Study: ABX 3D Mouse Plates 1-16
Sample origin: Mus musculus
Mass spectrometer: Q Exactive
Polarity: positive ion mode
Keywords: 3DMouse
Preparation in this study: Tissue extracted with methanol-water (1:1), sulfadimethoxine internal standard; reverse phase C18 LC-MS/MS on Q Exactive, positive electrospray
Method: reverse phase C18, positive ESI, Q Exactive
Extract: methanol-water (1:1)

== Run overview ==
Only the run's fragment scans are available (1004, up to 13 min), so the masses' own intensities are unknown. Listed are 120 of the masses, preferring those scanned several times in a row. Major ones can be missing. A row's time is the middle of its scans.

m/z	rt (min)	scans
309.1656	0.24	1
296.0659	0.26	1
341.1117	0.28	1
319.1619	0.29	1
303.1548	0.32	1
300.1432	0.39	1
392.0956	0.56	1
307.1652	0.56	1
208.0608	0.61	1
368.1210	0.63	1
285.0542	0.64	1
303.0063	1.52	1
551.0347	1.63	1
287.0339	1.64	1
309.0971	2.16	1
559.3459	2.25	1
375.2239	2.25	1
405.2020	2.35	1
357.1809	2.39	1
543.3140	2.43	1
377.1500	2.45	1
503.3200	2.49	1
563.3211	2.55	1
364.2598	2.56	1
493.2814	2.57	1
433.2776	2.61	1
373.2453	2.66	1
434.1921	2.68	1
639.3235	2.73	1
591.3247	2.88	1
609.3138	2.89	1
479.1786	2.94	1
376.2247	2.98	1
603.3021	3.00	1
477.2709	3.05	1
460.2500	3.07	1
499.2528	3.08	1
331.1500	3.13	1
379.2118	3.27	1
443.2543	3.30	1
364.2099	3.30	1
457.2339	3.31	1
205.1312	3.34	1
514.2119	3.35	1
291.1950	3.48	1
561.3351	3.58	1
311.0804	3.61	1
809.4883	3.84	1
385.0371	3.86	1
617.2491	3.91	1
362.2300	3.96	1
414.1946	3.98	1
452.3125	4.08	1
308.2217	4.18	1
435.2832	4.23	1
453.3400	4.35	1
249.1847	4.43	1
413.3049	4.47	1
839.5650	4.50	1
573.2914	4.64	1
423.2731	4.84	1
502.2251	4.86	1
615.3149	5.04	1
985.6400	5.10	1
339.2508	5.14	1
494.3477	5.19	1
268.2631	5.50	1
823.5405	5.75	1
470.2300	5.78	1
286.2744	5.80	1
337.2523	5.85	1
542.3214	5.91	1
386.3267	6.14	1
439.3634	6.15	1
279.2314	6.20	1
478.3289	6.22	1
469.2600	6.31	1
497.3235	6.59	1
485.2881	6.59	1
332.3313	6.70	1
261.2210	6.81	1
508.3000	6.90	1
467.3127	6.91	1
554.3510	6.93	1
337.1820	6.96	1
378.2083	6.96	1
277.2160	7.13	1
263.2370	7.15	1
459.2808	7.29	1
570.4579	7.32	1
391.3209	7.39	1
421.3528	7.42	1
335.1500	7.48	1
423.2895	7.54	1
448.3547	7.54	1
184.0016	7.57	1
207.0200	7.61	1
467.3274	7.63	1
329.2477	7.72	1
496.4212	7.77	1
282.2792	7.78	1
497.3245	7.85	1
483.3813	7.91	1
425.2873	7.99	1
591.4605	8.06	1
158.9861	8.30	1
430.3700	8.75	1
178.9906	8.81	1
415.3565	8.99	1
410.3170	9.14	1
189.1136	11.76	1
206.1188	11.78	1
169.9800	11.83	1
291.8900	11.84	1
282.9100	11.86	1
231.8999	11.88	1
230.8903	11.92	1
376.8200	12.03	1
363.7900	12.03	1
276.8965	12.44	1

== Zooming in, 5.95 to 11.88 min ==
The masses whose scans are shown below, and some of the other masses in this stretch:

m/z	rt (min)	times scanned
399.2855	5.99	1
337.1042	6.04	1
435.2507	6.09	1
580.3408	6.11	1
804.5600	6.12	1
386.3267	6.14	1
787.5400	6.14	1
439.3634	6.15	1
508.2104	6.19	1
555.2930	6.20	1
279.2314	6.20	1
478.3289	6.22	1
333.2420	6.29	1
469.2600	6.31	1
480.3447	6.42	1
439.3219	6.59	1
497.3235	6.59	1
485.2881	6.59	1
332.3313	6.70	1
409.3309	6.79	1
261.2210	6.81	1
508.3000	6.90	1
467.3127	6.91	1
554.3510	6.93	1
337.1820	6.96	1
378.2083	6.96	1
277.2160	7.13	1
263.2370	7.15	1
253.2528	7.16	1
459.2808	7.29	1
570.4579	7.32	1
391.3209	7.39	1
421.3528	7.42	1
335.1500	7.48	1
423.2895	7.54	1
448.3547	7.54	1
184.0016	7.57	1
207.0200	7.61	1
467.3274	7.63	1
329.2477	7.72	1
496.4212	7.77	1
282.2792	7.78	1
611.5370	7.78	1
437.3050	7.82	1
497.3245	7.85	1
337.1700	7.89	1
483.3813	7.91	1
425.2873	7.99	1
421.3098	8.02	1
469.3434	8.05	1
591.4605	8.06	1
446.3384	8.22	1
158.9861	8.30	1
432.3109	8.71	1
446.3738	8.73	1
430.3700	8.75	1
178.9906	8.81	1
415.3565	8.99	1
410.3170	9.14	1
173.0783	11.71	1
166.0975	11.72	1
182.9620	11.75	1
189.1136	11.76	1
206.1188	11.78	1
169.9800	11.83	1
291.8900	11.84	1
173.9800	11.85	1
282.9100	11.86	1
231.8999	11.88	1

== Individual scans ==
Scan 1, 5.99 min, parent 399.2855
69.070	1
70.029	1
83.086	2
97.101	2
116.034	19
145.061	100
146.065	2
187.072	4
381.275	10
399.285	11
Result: Composition C21H39N2O5+; not identified further. Estimated probability 0.92. Class: Carboxylic acids and derivatives.
Fragment ions:
- 116.034 = C4H6NO3+
- 145.061 = C5H9N2O3+
- 381.275 = C21H37N2O4+
- 399.285 = C21H39N2O5+ (precursor)

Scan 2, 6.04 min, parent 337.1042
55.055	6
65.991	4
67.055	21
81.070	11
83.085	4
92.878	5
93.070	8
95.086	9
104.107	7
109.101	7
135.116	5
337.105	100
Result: Ion formula probably C18H18NaO5+. Estimated probability 0.77.
Fragment ions:
- 55.055 = C4H7+
- 67.055 = C5H7+
- 81.070 = C6H9+
- 83.085 = C6H11+
- 93.070 = C7H9+
- 95.086 = C7H11+
- 109.101 = C8H13+
- 135.116 = C10H15+
- 337.105 = C18H18NaO5+ (precursor)

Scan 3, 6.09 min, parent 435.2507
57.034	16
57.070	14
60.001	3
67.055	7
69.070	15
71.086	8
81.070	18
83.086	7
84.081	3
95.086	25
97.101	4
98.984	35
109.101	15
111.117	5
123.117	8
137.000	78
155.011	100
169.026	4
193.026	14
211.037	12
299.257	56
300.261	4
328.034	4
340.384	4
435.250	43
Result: Tentatively the lipid LPG 15:0 (C21H43O9P, [M+H-2H2O]+). Estimated probability 0.64.
Fragment ions:
- 57.034 = C3H5O+
- 57.070 = C4H9+
- 67.055 = C5H7+
- 69.070 = C5H9+
- 71.086 = C5H11+
- 81.070 = C6H9+
- 83.086 = C6H11+
- 95.086 = C7H11+
- 97.101 = C7H13+
- 98.984 = H4O4P+
- 109.101 = C8H13+
- 111.117 = C8H15+
- 123.117 = C9H15+
- 137.000 = C3H6O4P+
- 155.011 = C3H8O5P+
- 169.026 = C4H10O5P+
- 193.026 = C6H10O5P+
- 211.037 = C6H12O6P+
- 299.257 = C18H35O3+
- 435.250 = C21H40O7P+ (precursor)

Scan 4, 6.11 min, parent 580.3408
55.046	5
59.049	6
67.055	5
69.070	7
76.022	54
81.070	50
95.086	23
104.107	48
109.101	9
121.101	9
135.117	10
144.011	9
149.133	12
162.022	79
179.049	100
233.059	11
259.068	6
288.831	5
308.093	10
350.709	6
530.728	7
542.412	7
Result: Tentatively CC(C)=CCCC(C)=CCCC(C)=CCCC(C)=CCSCC(NC(=O)CCC(N)C(=O)O)C(=O)NCC(=O)O or a related isomer (C30H49N3O6S, [M+H]+). Estimated probability 0.52.
Fragment ions:
- 59.049 = C3H7O+
- 67.055 = C5H7+
- 69.070 = C5H9+
- 76.022 = C2H6NS+
- 81.070 = C6H9+
- 95.086 = C7H11+
- 104.107 = C5H14NO+
- 109.101 = C8H13+
- 121.101 = C9H13+
- 135.117 = C10H15+
- 144.011 = C5H6NO2S+
- 149.133 = C11H17+
- 162.022 = C5H8NO3S+

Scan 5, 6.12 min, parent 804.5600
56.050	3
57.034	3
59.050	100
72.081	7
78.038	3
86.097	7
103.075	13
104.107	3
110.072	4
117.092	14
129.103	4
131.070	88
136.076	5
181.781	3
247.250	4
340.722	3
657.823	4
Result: Fragments with one fitting formula: 136.076 C8H10NO+, 131.070 C6H11O3+, 117.092 C6H13O2+, 103.075 C5H11O2+, 86.097 C5H12N+, 72.081 C4H10N+, 59.050 C3H7O+.

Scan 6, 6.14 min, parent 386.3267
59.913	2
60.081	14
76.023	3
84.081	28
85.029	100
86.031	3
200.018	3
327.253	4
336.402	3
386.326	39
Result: acylcarnitine; CAR 15:0; C22H43NO4; [M+H]+. The spectrum gives chain length, not branching or attachment site.
Fragment ions:
- 60.081 = C3H10N+
- 84.081 = C5H10N+
- 85.029 = C4H5O2+
- 327.253 = C19H35O4+
- 386.326 = C22H44NO4+ (precursor)

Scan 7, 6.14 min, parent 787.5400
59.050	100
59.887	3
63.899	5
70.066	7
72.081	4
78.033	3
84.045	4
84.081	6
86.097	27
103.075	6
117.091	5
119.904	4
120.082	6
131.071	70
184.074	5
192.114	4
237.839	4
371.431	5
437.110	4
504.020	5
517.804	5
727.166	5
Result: Fragments with one fitting formula: 131.071 C6H11O3+, 120.082 C8H10N+, 103.075 C5H11O2+, 86.097 C5H12N+, 84.081 C5H10N+, 70.066 C4H8N+, 59.050 C3H7O+.

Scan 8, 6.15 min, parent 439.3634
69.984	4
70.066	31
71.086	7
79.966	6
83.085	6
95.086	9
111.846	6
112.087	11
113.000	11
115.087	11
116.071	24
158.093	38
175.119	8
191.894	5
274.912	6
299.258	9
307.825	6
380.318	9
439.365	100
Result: Ion C24H47N4O3+, likely [M+H]+ of C24H46N4O3; structure open. Estimated probability 0.95. Class: Carboxylic acids and derivatives.
Fragment ions:
- 70.066 = C4H8N+
- 71.086 = C5H11+
- 83.085 = C6H11+
- 95.086 = C7H11+
- 112.087 = C5H10N3+
- 115.087 = C5H11N2O+
- 116.071 = C5H10NO2+
- 158.093 = C6H12N3O2+
- 175.119 = C6H15N4O2+
- 299.258 = C18H35O3+
- 380.318 = C23H42NO3+
- 439.365 = C24H47N4O3+ (precursor)

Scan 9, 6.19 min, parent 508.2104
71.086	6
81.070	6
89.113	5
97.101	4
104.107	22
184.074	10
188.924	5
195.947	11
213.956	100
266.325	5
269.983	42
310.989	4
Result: Candidate ion formulas, none certain: C18H35N3NaO12+, score 0.37. Fragments with one fitting formula: 104.107 C5H14NO+, 81.070 C6H9+, 71.086 C5H11+. Possible markers: 104.107 (choline).

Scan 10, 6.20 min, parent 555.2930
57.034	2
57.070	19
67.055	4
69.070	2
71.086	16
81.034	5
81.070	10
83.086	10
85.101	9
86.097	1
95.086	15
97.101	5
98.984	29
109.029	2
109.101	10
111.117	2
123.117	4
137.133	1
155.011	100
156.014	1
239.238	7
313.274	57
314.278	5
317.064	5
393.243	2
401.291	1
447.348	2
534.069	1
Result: Probably LPI 16:0, C25H49O12P, as [M+H-H2O]+. Estimated probability 0.83.
Fragment ions:
- 57.070 = C4H9+
- 67.055 = C5H7+
- 71.086 = C5H11+
- 81.034 = C5H5O+
- 81.070 = C6H9+
- 83.086 = C6H11+
- 85.101 = C6H13+
- 95.086 = C7H11+
- 97.101 = C7H13+
- 98.984 = H4O4P+
- 109.101 = C8H13+
- 123.117 = C9H15+
- 155.011 = C3H8O5P+
- 239.238 = C16H31O+
- 313.274 = C19H37O3+
- 317.064 = C9H18O10P+

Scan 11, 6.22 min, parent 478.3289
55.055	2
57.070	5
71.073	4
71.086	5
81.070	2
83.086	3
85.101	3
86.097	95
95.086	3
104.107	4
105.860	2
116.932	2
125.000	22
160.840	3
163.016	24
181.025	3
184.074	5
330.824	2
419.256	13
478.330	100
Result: Probably LPC 16:0, C24H50NO7P, as [M+H-H2O]+. Estimated probability 0.73.
Fragment ions:
- 57.070 = C4H9+
- 71.086 = C5H11+
- 86.097 = C5H12N+
- 104.107 = C5H14NO+
- 125.000 = C2H6O4P+
- 163.016 = C5H8O4P+
- 184.074 = C5H15NO4P+
- 419.256 = C21H40O6P+
- 478.330 = C24H49NO6P+ (precursor)

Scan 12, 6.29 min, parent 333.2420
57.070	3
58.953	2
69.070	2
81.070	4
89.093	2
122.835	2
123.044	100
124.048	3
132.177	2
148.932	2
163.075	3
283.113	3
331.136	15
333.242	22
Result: Composition C21H33O3+; not identified further. Estimated probability 0.99.
Fragment ions:
- 123.044 = C7H7O2+
- 333.242 = C21H33O3+ (precursor)

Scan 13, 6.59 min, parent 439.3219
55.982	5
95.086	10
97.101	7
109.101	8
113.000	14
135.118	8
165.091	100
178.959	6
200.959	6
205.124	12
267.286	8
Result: Composition C29H43O3+; not identified further. Estimated probability 1.00.
Fragment ions:
- 95.086 = C7H11+
- 97.101 = C7H13+
- 109.101 = C8H13+
- 135.118 = C10H15+
- 165.091 = C10H13O2+

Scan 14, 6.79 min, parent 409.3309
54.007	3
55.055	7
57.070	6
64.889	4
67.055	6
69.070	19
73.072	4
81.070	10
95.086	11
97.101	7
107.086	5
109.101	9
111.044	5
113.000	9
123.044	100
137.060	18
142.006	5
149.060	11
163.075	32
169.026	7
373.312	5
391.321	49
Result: Ion C25H45O4+, likely [M+H]+ of C25H44O4; structure open. Estimated probability 0.98.
Fragment ions:
- 55.055 = C4H7+
- 57.070 = C4H9+
- 67.055 = C5H7+
- 69.070 = C5H9+
- 81.070 = C6H9+
- 95.086 = C7H11+
- 97.101 = C7H13+
- 107.086 = C8H11+
- 109.101 = C8H13+
- 111.044 = C6H7O2+
- 123.044 = C7H7O2+
- 137.060 = C8H9O2+
- 149.060 = C9H9O2+
- 163.075 = C10H11O2+
- 373.312 = C25H41O2+
- 391.321 = C25H43O3+

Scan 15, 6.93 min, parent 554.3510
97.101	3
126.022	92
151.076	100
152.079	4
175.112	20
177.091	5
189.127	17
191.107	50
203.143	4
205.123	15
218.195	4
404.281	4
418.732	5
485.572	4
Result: Ion C30H52NO6S+, likely [M+H]+ of C30H51NO6S; structure open. Estimated probability 0.97. Class: Prenol lipids.
Candidates for C30H51NO6S [M+H]+, with the chance of each:
- Cc1c(O)cc2c(c1C)OC(C)(CCCC(C)CCCC(C)CCCC(C)C(=O)NCCS(=O)(=O)O)CC2 (in silico) (0.21)
- none of these (0.79)
Fragment ions:
- 126.022 = C2H8NO3S+
- 151.076 = C9H11O2+
- 175.112 = C12H15O+
- 177.091 = C11H13O2+
- 189.127 = C13H17O+
- 191.107 = C12H15O2+
- 203.143 = C14H19O+
- 205.123 = C13H17O2+
- 218.195 = C12H28NS+

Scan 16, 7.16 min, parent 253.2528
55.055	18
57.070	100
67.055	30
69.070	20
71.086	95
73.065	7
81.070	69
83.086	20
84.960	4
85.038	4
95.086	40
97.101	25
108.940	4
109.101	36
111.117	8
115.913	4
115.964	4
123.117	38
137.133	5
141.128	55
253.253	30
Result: Composition C17H33O+; not identified further. Estimated probability 1.00. Class: Fatty Acyls.
Fragment ions:
- 55.055 = C4H7+
- 57.070 = C4H9+
- 67.055 = C5H7+
- 69.070 = C5H9+
- 71.086 = C5H11+
- 73.065 = C4H9O+
- 81.070 = C6H9+
- 83.086 = C6H11+
- 95.086 = C7H11+
- 97.101 = C7H13+
- 109.101 = C8H13+
- 111.117 = C8H15+
- 123.117 = C9H15+
- 137.133 = C10H17+
- 141.128 = C9H17O+
- 253.253 = C17H33O+ (precursor)

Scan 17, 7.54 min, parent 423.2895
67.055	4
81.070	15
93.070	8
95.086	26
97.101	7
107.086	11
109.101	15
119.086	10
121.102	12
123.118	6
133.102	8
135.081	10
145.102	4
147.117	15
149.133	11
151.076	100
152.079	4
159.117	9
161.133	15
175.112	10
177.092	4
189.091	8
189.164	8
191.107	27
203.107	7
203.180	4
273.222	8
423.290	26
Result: Composition C28H39O3+; not identified further. Estimated probability 0.99.
Fragment ions:
- 67.055 = C5H7+
- 81.070 = C6H9+
- 93.070 = C7H9+
- 95.086 = C7H11+
- 97.101 = C7H13+
- 107.086 = C8H11+
- 109.101 = C8H13+
- 119.086 = C9H11+
- 121.102 = C9H13+
- 123.118 = C9H15+
- 133.102 = C10H13+
- 135.081 = C9H11O+
- 147.117 = C11H15+
- 149.133 = C11H17+
- 151.076 = C9H11O2+
- 159.117 = C12H15+
- 161.133 = C12H17+
- 175.112 = C12H15O+
- 189.091 = C12H13O2+
- 189.164 = C14H21+
- 191.107 = C12H15O2+
- 203.107 = C13H15O2+
- 203.180 = C15H23+
- 273.222 = C19H29O+
- 423.290 = C28H39O3+ (precursor)

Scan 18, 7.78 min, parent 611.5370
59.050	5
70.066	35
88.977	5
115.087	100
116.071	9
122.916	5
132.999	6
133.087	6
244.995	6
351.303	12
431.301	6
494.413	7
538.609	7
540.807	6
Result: Ion C36H71N2O5+, likely [M+H]+ of C36H70N2O5; structure open. This scan alone may not settle the call. Estimated probability 0.90.
Fragment ions:
- 59.050 = C3H7O+
- 70.066 = C4H8N+
- 115.087 = C5H11N2O+
- 116.071 = C5H10NO2+

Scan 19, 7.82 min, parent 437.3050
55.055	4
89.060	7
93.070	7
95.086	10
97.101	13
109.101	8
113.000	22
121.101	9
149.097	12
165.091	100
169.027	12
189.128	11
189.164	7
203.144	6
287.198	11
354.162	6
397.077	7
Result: Ion formula probably C29H41O3+. Estimated probability 0.76.
Fragment ions:
- 55.055 = C4H7+
- 93.070 = C7H9+
- 95.086 = C7H11+
- 97.101 = C7H13+
- 109.101 = C8H13+
- 121.101 = C9H13+
- 149.097 = C10H13O+
- 165.091 = C10H13O2+
- 189.128 = C13H17O+
- 189.164 = C14H21+
- 203.144 = C14H19O+

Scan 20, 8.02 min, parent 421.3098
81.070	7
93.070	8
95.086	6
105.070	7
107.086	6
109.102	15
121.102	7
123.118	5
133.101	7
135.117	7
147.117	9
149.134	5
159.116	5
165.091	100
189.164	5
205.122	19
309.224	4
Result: Composition C29H41O2+; not identified further. Estimated probability 0.92.
Fragment ions:
- 81.070 = C6H9+
- 93.070 = C7H9+
- 95.086 = C7H11+
- 105.070 = C8H9+
- 107.086 = C8H11+
- 109.102 = C8H13+
- 121.102 = C9H13+
- 123.118 = C9H15+
- 133.101 = C10H13+
- 135.117 = C10H15+
- 147.117 = C11H15+
- 159.116 = C12H15+
- 165.091 = C10H13O2+
- 189.164 = C14H21+
- 205.122 = C13H17O2+

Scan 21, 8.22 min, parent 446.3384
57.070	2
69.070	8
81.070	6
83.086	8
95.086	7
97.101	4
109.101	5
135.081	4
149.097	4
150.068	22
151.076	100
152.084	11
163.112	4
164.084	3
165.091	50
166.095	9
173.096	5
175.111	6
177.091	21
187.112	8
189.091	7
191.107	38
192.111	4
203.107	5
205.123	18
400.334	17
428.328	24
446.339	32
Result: Best formula C26H43N3O3 as [M+H]+; not identified further.
Fragment ions:
- 69.070 = C5H9+
- 81.070 = C6H9+
- 83.086 = C6H11+
- 95.086 = C7H11+
- 109.101 = C8H13+
- 150.068 = C9H10O2+•
- 151.076 = C9H11O2+
- 152.084 = C9H12O2+•
- 163.112 = C11H15O+
- 165.091 = C10H13O2+
- 173.096 = C12H13O+
- 175.111 = C12H15O+
- 177.091 = C11H13O2+
- 187.112 = C13H15O+
- 189.091 = C12H13O2+
- 191.107 = C12H15O2+
- 203.107 = C13H15O2+
- 205.123 = C13H17O2+
- 400.334 = C25H42N3O+
- 428.328 = C26H42N3O2+
- 446.339 = C26H44N3O3+ (precursor)

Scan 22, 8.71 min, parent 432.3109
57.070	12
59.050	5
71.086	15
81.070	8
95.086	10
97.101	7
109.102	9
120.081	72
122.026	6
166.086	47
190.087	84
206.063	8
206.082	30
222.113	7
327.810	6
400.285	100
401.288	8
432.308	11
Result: Composition C26H42NO4+; not identified further. Estimated probability 1.00. Class: Carboxylic acids and derivatives.
Fragment ions:
- 57.070 = C4H9+
- 59.050 = C3H7O+
- 71.086 = C5H11+
- 81.070 = C6H9+
- 95.086 = C7H11+
- 97.101 = C7H13+
- 109.102 = C8H13+
- 120.081 = C8H10N+
- 166.086 = C9H12NO2+
- 190.087 = C11H12NO2+
- 206.082 = C11H12NO3+
- 222.113 = C12H16NO3+
- 400.285 = C25H38NO3+
- 432.308 = C26H42NO4+ (precursor)

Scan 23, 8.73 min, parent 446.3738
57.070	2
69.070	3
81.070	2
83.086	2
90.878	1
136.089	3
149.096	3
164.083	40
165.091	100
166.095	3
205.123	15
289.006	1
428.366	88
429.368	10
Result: Formula only (level 4): C27H47N3O2, [M+H]+.
Fragment ions:
- 164.083 = C10H12O2+•
- 165.091 = C10H13O2+
- 205.123 = C13H17O2+
- 428.366 = C27H46N3O+

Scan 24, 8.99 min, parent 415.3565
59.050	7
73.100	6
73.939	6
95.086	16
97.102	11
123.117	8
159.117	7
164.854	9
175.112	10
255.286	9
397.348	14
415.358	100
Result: Composition C28H47O2+; not identified further. Estimated probability 0.93.
Fragment ions:
- 59.050 = C3H7O+
- 95.086 = C7H11+
- 97.102 = C7H13+
- 123.117 = C9H15+
- 159.117 = C12H15+
- 175.112 = C12H15O+
- 397.348 = C28H45O+
- 415.358 = C28H47O2+ (precursor)

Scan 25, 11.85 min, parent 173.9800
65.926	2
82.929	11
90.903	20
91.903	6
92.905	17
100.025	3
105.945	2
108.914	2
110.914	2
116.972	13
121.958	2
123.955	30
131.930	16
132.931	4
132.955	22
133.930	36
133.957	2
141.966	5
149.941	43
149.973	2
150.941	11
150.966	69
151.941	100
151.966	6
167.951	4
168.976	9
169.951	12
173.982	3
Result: Likely inorganic or metal-containing ion. Estimated probability 0.80.

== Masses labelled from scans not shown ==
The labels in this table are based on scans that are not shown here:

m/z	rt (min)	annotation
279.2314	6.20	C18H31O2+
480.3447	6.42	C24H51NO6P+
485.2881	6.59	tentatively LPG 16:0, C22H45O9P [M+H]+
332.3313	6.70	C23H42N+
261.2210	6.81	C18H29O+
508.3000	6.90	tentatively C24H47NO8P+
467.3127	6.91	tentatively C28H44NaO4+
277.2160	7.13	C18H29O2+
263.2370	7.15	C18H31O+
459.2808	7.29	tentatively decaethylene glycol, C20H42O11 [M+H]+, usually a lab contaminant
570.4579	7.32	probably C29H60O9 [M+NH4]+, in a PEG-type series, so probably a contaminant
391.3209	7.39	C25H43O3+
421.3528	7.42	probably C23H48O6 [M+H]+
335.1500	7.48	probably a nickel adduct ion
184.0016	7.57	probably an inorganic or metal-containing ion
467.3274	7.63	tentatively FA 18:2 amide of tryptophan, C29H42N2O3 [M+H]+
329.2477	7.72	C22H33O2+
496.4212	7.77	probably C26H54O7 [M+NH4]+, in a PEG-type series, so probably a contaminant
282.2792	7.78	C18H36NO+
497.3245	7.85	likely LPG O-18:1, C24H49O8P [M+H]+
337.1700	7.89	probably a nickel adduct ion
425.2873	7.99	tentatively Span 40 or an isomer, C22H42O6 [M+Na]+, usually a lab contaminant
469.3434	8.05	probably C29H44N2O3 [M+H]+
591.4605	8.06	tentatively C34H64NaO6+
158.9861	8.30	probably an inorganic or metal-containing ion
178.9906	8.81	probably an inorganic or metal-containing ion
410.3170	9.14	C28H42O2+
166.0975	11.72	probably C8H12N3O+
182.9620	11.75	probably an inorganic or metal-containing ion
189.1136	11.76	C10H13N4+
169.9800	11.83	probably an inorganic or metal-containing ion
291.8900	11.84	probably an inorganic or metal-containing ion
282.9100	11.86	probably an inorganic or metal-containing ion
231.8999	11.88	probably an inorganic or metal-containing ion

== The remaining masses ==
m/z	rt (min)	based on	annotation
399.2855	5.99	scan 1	C21H39N2O5+
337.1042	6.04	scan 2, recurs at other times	tentatively C18H18NaO5+ (perhaps background, or a peak's tail)
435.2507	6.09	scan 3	tentatively LPG 15:0, C21H43O9P [M+H-2H2O]+
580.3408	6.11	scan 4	tentatively CC(C)=CCCC(C)=CCCC(C)=CCCC(C)=CCSCC(NC(=O)CCC(N)C(=O)O)C(=O)NCC(=O)O or an isomer, C30H49N3O6S [M+H]+
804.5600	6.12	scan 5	unlabelled
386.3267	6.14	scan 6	CAR 15:0, C22H43NO4 [M+H]+
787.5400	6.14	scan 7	unlabelled
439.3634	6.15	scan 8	probably C24H46N4O3 [M+H]+
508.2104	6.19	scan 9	unlabelled
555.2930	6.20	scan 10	likely LPI 16:0, C25H49O12P [M+H-H2O]+
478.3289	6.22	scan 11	likely LPC 16:0, C24H50NO7P [M+H-H2O]+
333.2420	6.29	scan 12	C21H33O3+
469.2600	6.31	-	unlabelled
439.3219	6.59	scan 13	C29H43O3+
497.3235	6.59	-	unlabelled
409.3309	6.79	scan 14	probably C25H44O4 [M+H]+
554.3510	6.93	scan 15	probably C30H51NO6S [M+H]+
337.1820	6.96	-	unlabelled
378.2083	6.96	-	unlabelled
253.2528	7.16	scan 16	C17H33O+
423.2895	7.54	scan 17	C28H39O3+
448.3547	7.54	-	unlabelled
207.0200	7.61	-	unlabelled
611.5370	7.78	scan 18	probably C36H70N2O5 [M+H]+
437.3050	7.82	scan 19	tentatively C29H41O3+
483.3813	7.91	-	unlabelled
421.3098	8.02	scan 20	C29H41O2+
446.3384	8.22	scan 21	probably C26H43N3O3 [M+H]+
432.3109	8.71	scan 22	C26H42NO4+
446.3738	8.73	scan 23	probably C27H47N3O2 [M+H]+
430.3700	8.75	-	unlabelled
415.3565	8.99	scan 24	C28H47O2+
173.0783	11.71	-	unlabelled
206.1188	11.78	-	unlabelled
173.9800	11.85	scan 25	probably an inorganic or metal-containing ion